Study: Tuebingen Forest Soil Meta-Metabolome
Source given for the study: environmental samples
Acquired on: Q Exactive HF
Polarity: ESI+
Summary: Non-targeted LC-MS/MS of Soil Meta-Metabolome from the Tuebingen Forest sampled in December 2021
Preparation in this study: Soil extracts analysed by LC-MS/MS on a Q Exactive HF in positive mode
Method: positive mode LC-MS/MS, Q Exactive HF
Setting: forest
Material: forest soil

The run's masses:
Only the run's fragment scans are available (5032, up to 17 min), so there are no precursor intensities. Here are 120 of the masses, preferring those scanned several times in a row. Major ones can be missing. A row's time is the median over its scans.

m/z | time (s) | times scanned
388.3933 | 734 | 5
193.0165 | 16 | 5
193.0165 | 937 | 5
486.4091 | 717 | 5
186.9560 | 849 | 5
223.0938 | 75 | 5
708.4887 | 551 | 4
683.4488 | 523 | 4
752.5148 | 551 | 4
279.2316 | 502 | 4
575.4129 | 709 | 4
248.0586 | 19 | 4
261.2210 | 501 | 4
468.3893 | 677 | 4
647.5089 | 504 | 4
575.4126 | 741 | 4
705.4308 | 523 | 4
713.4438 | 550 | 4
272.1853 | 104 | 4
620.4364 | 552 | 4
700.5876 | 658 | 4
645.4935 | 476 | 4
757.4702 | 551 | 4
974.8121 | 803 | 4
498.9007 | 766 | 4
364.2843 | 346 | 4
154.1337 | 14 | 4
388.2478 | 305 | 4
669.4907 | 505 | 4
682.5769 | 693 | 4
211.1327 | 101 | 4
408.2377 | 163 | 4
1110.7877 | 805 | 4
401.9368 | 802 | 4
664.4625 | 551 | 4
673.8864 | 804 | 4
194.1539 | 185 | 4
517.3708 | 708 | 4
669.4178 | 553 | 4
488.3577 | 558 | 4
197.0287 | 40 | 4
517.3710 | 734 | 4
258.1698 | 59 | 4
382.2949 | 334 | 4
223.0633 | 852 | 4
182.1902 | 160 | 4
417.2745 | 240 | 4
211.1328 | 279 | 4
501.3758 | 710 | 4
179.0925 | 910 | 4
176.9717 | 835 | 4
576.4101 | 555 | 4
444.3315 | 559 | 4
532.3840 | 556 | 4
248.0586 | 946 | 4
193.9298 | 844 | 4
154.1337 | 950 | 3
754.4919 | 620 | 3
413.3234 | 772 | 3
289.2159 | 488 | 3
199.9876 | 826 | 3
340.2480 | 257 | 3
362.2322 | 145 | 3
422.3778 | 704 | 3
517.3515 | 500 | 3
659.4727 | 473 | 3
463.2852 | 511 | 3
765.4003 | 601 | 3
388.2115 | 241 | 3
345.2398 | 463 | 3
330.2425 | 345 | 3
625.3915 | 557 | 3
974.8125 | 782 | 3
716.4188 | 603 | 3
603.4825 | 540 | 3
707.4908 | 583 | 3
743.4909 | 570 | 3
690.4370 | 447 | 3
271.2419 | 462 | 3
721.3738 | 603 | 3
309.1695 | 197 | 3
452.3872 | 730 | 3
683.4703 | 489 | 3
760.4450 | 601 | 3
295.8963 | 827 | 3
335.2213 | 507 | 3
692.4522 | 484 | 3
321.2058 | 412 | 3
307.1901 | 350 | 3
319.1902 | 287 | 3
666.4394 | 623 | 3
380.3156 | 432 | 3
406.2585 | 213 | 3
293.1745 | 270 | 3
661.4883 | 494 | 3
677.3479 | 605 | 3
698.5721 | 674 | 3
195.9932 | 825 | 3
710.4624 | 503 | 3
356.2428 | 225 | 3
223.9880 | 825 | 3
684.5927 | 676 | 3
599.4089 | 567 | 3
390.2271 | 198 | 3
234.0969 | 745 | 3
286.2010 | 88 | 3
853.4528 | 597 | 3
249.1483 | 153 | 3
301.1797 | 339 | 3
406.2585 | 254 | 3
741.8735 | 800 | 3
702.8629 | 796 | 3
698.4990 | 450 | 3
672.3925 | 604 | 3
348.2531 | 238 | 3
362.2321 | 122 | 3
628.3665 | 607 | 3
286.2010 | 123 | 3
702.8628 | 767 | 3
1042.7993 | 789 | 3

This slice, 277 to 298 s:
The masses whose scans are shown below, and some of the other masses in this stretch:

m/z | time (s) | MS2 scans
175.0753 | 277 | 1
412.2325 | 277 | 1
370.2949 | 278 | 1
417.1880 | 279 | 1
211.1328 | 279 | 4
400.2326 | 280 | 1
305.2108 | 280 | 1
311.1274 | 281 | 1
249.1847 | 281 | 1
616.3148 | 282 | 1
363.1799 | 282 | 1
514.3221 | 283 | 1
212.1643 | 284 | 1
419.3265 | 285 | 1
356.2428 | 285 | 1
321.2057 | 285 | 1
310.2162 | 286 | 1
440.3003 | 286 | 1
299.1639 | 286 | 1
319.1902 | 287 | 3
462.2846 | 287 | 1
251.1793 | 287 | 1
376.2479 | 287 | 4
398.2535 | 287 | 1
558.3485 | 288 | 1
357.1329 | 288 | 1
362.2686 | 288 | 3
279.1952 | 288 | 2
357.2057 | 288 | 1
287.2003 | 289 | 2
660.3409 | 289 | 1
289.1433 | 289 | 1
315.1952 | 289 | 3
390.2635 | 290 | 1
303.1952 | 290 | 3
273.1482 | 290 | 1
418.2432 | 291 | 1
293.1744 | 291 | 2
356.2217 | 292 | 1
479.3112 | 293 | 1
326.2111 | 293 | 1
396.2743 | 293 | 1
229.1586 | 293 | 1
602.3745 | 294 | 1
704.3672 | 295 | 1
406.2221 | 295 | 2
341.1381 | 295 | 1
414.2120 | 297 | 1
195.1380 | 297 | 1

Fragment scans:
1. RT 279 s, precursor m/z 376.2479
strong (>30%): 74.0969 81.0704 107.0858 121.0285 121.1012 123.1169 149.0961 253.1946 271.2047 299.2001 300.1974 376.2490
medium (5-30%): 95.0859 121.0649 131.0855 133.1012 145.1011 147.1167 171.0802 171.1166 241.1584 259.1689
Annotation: Composition C22H34NO4+; not identified further.
Peak assignments:
- 376.2490 C22H34NO4+ (precursor)
- 299.2001 C20H27O2+ (C2H7NO2 lost)
- 259.1689 C17H23O2+
- 253.1946 C19H25+
- 241.1584 C17H21O+
- 171.0802 C12H11O+
- 121.0649 C8H9O+
- 121.0285 C7H5O2+
- 107.0858 C8H11+
- 95.0859 C7H11+
- 81.0704 C6H9+
- 74.0969 C4H12N+

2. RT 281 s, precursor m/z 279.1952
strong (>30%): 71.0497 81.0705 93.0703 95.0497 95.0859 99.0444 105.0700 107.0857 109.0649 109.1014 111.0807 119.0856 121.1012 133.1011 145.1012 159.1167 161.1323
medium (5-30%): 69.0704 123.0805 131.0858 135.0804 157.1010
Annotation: Likely formula C17H26O3 ([M+H]+, ion C17H27O3+).
Peak assignments:
- 161.1323 C12H17+
- 135.0804 C9H11O+
- 123.0805 C8H11O+
- 119.0856 C9H11+
- 111.0807 C7H11O+
- 109.1014 C8H13+
- 109.0649 C7H9O+
- 107.0857 C8H11+
- 105.0700 C8H9+
- 99.0444 C5H7O2+
- 95.0859 C7H11+
- 95.0497 C6H7O+
- 93.0703 C7H9+
- 81.0705 C6H9+
- 71.0497 C4H7O+
- 69.0704 C5H9+

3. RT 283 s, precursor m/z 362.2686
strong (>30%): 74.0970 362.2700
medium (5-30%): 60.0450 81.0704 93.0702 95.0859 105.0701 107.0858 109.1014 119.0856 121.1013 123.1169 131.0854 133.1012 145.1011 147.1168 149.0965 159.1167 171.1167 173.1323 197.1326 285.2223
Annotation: Composition C22H36NO3+; not identified further.
Peak assignments:
- 362.2700 C22H36NO3+ (precursor)
- 285.2223 C20H29O+ (C2H7NO2 lost)
- 197.1326 C15H17+
- 119.0856 C9H11+
- 109.1014 C8H13+
- 107.0858 C8H11+
- 105.0701 C8H9+
- 95.0859 C7H11+
- 93.0702 C7H9+
- 81.0704 C6H9+
- 74.0970 C4H12N+
- 60.0450 C2H6NO+

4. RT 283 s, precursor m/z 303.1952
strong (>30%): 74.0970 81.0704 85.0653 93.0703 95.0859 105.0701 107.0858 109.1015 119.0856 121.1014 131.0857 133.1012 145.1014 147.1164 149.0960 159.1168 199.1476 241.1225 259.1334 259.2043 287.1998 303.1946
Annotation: Composition C19H27O3+; not identified further.
Peak assignments:
- 303.1946 C19H27O3+ (precursor)
- 259.1334 C16H19O3+ (C3H8 lost)
- 241.1225 C16H17O2+
- 199.1476 C15H19+
- 119.0856 C9H11+
- 109.1015 C8H13+
- 107.0858 C8H11+
- 105.0701 C8H9+
- 95.0859 C7H11+
- 93.0703 C7H9+
- 85.0653 C5H9O+
- 81.0704 C6H9+

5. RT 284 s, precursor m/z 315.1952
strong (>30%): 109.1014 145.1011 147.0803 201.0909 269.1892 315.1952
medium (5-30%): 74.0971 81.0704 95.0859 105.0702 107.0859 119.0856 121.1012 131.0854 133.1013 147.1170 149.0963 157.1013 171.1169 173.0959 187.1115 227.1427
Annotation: Composition C20H27O3+; not identified further.
Peak assignments:
- 315.1952 C20H27O3+ (precursor)
- 227.1427 C16H19O+ (C4H8O2 lost)
- 201.0909 C13H13O2+
- 187.1115 C13H15O+
- 173.0959 C12H13O+
- 119.0856 C9H11+
- 109.1014 C8H13+
- 107.0859 C8H11+
- 105.0702 C8H9+
- 95.0859 C7H11+
- 81.0704 C6H9+

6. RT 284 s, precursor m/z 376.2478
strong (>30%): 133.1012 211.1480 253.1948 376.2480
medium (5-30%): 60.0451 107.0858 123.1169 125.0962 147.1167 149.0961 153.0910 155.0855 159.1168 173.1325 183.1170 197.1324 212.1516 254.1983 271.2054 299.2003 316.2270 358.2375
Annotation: Composition C22H34NO4+; not identified further. Class: Prenol lipids.
Peak assignments:
- 376.2480 C22H34NO4+ (precursor)
- 358.2375 C22H32NO3+ (H2O lost)
- 316.2270 C20H30NO2+ (C2H4O2 lost)
- 299.2003 C20H27O2+ (C2H7NO2 lost)
- 271.2054 C19H27O+
- 253.1948 C19H25+
- 211.1480 C16H19+
- 197.1324 C15H17+
- 183.1170 C14H15+
- 155.0855 C12H11+
- 153.0910 C9H13O2+
- 125.0962 C8H13O+
- 107.0858 C8H11+

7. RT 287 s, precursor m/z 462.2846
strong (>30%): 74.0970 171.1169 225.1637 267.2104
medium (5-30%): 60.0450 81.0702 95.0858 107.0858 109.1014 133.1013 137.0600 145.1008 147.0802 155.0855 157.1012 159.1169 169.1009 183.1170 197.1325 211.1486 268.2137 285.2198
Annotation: Composition C26H40NO6+; not identified further.
Peak assignments:
- 267.2104 C20H27+
- 225.1637 C17H21+
- 211.1486 C16H19+
- 197.1325 C15H17+
- 183.1170 C14H15+
- 169.1009 C13H13+
- 155.0855 C12H11+
- 137.0600 C8H9O2+
- 109.1014 C8H13+
- 107.0858 C8H11+
- 95.0858 C7H11+
- 81.0702 C6H9+

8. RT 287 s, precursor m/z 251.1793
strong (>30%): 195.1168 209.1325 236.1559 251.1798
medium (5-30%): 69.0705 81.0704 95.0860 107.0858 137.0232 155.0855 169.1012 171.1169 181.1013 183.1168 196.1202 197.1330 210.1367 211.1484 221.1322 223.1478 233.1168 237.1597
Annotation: Composition C19H23+; not identified further.
Peak assignments:
- 251.1798 C19H23+ (precursor)
- 236.1559 C18H20+•
- 223.1478 C17H19+ (C2H4 lost)
- 221.1322 C17H17+ (C2H6 lost)
- 211.1484 C16H19+ (C3H4 lost)
- 209.1325 C16H17+ (C3H6 lost)
- 197.1330 C15H17+ (C4H6 lost)
- 195.1168 C15H15+ (C4H8 lost)
- 183.1168 C14H15+ (C5H8 lost)
- 181.1013 C14H13+ (C5H10 lost)
- 169.1012 C13H13+ (C6H10 lost)
- 155.0855 C12H11+ (C7H12 lost)
- 107.0858 C8H11+
- 95.0860 C7H11+
- 81.0704 C6H9+
- 69.0705 C5H9+

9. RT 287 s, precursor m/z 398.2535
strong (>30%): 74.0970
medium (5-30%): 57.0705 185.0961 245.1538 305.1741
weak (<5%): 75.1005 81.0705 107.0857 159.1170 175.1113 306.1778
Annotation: Best ion formula, uncertain: C21H36NO6+.
Peak assignments:
- 185.0961 C13H13O+
- 107.0857 C8H11+
- 57.0705 C4H9+

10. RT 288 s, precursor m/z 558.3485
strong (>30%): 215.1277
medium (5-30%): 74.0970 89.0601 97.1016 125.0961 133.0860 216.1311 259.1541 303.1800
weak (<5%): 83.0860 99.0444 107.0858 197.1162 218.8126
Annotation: Composition C25H52NO12+; not identified further.
Peak assignments:
- 303.1800 C15H27O6+
- 259.1541 C13H23O5+
- 215.1277 C11H19O4+
- 125.0961 C8H13O+
- 107.0858 C8H11+
- 97.1016 C7H13+
- 89.0601 C4H9O2+

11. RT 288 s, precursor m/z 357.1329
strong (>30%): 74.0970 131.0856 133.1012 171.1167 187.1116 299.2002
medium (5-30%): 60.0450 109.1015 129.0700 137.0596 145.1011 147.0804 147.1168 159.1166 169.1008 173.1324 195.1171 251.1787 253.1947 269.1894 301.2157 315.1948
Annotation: Best ion formula, uncertain: C20H21O6+.
Peak assignments:
- 195.1171 C15H15+
- 187.1116 C13H15O+
- 169.1008 C13H13+
- 137.0596 C8H9O2+
- 129.0700 C10H9+
- 109.1015 C8H13+

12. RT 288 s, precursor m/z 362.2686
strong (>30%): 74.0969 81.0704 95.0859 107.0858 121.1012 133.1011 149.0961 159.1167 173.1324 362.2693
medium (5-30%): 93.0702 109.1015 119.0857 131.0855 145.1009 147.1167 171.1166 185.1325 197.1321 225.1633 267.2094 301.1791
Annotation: Composition C22H36NO3+; not identified further.
Peak assignments:
- 362.2693 C22H36NO3+ (precursor)
- 197.1321 C15H17+
- 185.1325 C14H17+
- 119.0857 C9H11+
- 109.1015 C8H13+
- 107.0858 C8H11+
- 95.0859 C7H11+
- 93.0702 C7H9+
- 81.0704 C6H9+
- 74.0969 C4H12N+

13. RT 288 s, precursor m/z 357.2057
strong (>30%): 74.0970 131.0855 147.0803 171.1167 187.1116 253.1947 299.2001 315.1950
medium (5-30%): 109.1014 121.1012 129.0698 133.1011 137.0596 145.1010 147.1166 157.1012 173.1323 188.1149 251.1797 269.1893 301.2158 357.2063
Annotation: Composition C22H29O4+; not identified further. Class: Prenol lipids.
Peak assignments:
- 357.2063 C22H29O4+ (precursor)
- 315.1950 C20H27O3+ (C2H2O lost)
- 301.2158 C20H29O2+ (C2O2 lost)
- 299.2001 C20H27O2+ (C2H2O2 lost)
- 253.1947 C19H25+
- 251.1797 C19H23+
- 187.1116 C13H15O+
- 137.0596 C8H9O2+
- 129.0698 C10H9+
- 109.1014 C8H13+

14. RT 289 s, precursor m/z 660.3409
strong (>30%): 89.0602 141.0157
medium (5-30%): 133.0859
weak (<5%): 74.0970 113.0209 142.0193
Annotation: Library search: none. No formula scored well. Small ions: 89.0602 C4H9O2+. Possible markers: 89.0602 (polyethylene glycol unit).

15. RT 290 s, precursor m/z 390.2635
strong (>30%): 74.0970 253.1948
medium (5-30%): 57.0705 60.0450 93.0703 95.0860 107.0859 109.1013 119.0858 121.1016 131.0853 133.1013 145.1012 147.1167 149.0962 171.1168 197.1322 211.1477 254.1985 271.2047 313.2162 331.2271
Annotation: Composition C23H36NO4+; not identified further.
Peak assignments:
- 331.2271 C21H31O3+ (C2H5NO lost)
- 313.2162 C21H29O2+ (C2H7NO2 lost)
- 253.1948 C19H25+
- 211.1477 C16H19+
- 197.1322 C15H17+
- 119.0858 C9H11+
- 109.1013 C8H13+
- 107.0859 C8H11+
- 95.0860 C7H11+
- 93.0703 C7H9+
- 74.0970 C4H12N+
- 60.0450 C2H6NO+
- 57.0705 C4H9+

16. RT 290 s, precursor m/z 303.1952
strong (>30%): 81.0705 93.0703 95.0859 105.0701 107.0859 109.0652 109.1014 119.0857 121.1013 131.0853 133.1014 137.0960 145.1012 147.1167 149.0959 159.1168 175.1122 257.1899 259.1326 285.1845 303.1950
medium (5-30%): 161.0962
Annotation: Composition C19H27O3+; not identified further.
Peak assignments:
- 303.1950 C19H27O3+ (precursor)
- 285.1845 C19H25O2+ (H2O lost)
- 259.1326 C16H19O3+ (C3H8 lost)
- 257.1899 C18H25O+ (CH2O2 lost)
- 175.1122 C12H15O+
- 161.0962 C11H13O+
- 137.0960 C9H13O+
- 119.0857 C9H11+
- 109.1014 C8H13+
- 109.0652 C7H9O+
- 107.0859 C8H11+
- 105.0701 C8H9+
- 95.0859 C7H11+
- 93.0703 C7H9+
- 81.0705 C6H9+

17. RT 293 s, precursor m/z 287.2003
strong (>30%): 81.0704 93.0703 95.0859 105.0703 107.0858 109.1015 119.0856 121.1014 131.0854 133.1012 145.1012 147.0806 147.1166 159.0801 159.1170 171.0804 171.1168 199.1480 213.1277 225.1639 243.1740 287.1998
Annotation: Composition C19H27O2+; not identified further.
Peak assignments:
- 287.1998 C19H27O2+ (precursor)
- 243.1740 C17H23O+ (C2H4O lost)
- 225.1639 C17H21+ (C2H6O2 lost)
- 213.1277 C15H17O+ (C4H10O lost)
- 199.1480 C15H19+ (C4H8O2 lost)
- 171.0804 C12H11O+
- 159.0801 C11H11O+
- 119.0856 C9H11+
- 109.1015 C8H13+
- 107.0858 C8H11+
- 105.0703 C8H9+
- 95.0859 C7H11+
- 93.0703 C7H9+
- 81.0704 C6H9+

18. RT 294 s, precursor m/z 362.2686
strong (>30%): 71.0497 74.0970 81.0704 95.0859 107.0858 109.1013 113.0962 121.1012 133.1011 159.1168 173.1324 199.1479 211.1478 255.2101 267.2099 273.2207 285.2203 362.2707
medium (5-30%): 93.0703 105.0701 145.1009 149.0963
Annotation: Composition C22H36NO3+; not identified further.
Peak assignments:
- 362.2707 C22H36NO3+ (precursor)
- 273.2207 C19H29O+ (C3H7NO2 lost)
- 255.2101 C19H27+
- 199.1479 C15H19+
- 113.0962 C7H13O+
- 109.1013 C8H13+
- 107.0858 C8H11+
- 105.0701 C8H9+
- 95.0859 C7H11+
- 93.0703 C7H9+
- 81.0704 C6H9+
- 74.0970 C4H12N+
- 71.0497 C4H7O+

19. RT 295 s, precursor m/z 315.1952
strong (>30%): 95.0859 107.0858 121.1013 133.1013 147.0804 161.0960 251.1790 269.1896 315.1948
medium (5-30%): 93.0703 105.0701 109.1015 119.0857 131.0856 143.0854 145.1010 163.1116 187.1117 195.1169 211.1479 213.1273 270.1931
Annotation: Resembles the [M+H]+ spectrum of 9-hydroxy-1,4a-dimethyl-7-propan-2-yl-2,3,4,9,10,10a-hexahydrophenanthrene-1-carboxylic acid (CC(C)c1ccc2c(c1)C(O)CC1C(C)(C(=O)O)CCCC21C, m/z 317.2111); the precursor differs by -H2. Formula C20H26O3, [M+H]+. Likely change: two fewer hydrogens (one more ring or double bond). The formula is firmer than the structure.
Peak assignments:
- 315.1948 C20H27O3+ (precursor)
- 269.1896 C19H25O+ (CH2O2 lost)
- 251.1790 C19H23+ (CH2O2 + H2O lost)
- 213.1273 C15H17O+
- 211.1479 C16H19+
- 195.1169 C15H15+
- 187.1117 C13H15O+
- 163.1116 C11H15O+
- 161.0960 C11H13O+
- 143.0854 C11H11+
- 119.0857 C9H11+
- 109.1015 C8H13+
- 107.0858 C8H11+
- 105.0701 C8H9+
- 95.0859 C7H11+
- 93.0703 C7H9+

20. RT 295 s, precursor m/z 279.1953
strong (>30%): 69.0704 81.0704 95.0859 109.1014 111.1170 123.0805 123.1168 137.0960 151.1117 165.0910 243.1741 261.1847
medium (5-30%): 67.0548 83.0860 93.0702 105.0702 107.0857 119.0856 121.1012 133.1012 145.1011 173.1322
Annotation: Likely formula C17H26O3 ([M+H]+, ion C17H27O3+).
Peak assignments:
- 261.1847 C17H25O2+ (H2O lost)
- 243.1741 C17H23O+ (2 H2O lost)
- 165.0910 C10H13O2+
- 151.1117 C10H15O+
- 137.0960 C9H13O+
- 123.0805 C8H11O+
- 119.0856 C9H11+
- 111.1170 C8H15+
- 109.1014 C8H13+
- 107.0857 C8H11+
- 105.0702 C8H9+
- 95.0859 C7H11+
- 93.0702 C7H9+
- 83.0860 C6H11+
- 81.0704 C6H9+
- 69.0704 C5H9+
- 67.0548 C5H7+

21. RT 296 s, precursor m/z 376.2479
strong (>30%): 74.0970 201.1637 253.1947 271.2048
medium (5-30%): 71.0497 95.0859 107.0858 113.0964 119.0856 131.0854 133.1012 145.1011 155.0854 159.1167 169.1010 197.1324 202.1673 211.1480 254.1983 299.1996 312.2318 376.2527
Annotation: Composition C22H34NO4+; not identified further. Class: Prenol lipids.
Peak assignments:
- 376.2527 C22H34NO4+ (precursor)
- 312.2318 C21H30NO+ (CH2O2 + H2O lost)
- 253.1947 C19H25+
- 211.1480 C16H19+
- 201.1637 C15H21+
- 197.1324 C15H17+
- 169.1010 C13H13+
- 155.0854 C12H11+
- 119.0856 C9H11+
- 113.0964 C7H13O+
- 107.0858 C8H11+
- 95.0859 C7H11+
- 74.0970 C4H12N+
- 71.0497 C4H7O+

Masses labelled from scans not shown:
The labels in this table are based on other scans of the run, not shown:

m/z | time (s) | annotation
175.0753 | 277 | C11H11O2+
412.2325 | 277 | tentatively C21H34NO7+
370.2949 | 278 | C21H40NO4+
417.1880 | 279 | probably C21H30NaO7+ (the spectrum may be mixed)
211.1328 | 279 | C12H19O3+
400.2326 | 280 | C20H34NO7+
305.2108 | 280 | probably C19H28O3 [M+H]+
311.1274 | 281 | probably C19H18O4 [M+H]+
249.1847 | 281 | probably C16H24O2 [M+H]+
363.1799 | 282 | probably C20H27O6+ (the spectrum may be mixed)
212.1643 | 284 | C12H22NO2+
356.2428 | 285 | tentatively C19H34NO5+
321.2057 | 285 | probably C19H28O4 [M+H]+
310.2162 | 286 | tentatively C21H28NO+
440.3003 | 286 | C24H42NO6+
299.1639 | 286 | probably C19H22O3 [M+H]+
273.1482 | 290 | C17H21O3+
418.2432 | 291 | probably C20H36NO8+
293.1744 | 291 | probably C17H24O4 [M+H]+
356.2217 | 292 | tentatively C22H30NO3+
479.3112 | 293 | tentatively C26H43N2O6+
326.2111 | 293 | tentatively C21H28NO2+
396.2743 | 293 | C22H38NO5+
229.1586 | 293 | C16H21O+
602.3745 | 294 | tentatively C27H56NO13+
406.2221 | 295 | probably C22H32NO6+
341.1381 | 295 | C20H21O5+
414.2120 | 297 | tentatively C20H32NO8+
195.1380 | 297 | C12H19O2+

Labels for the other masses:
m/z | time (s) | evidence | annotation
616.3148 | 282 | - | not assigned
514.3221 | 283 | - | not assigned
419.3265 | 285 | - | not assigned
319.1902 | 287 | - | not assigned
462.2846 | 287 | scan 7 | C26H40NO6+
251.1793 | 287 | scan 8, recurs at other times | C19H23+ (perhaps background, or a peak's tail)
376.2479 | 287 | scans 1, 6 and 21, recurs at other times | C22H34NO4+ (perhaps background, or a peak's tail)
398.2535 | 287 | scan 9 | tentatively C21H36NO6+
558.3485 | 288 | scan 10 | C25H52NO12+
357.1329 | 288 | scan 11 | tentatively C20H21O6+
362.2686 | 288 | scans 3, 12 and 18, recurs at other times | C22H36NO3+ (perhaps background, or a peak's tail)
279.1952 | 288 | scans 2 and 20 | probably C17H26O3 [M+H]+
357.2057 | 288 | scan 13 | C22H29O4+
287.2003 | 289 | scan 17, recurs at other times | C19H27O2+ (perhaps background, or a peak's tail)
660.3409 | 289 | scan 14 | not assigned
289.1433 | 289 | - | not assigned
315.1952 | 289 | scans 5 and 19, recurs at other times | probably C20H26O3 [M+H]+ (perhaps background, or a peak's tail)
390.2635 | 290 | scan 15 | C23H36NO4+
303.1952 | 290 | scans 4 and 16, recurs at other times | C19H27O3+ (perhaps background, or a peak's tail)
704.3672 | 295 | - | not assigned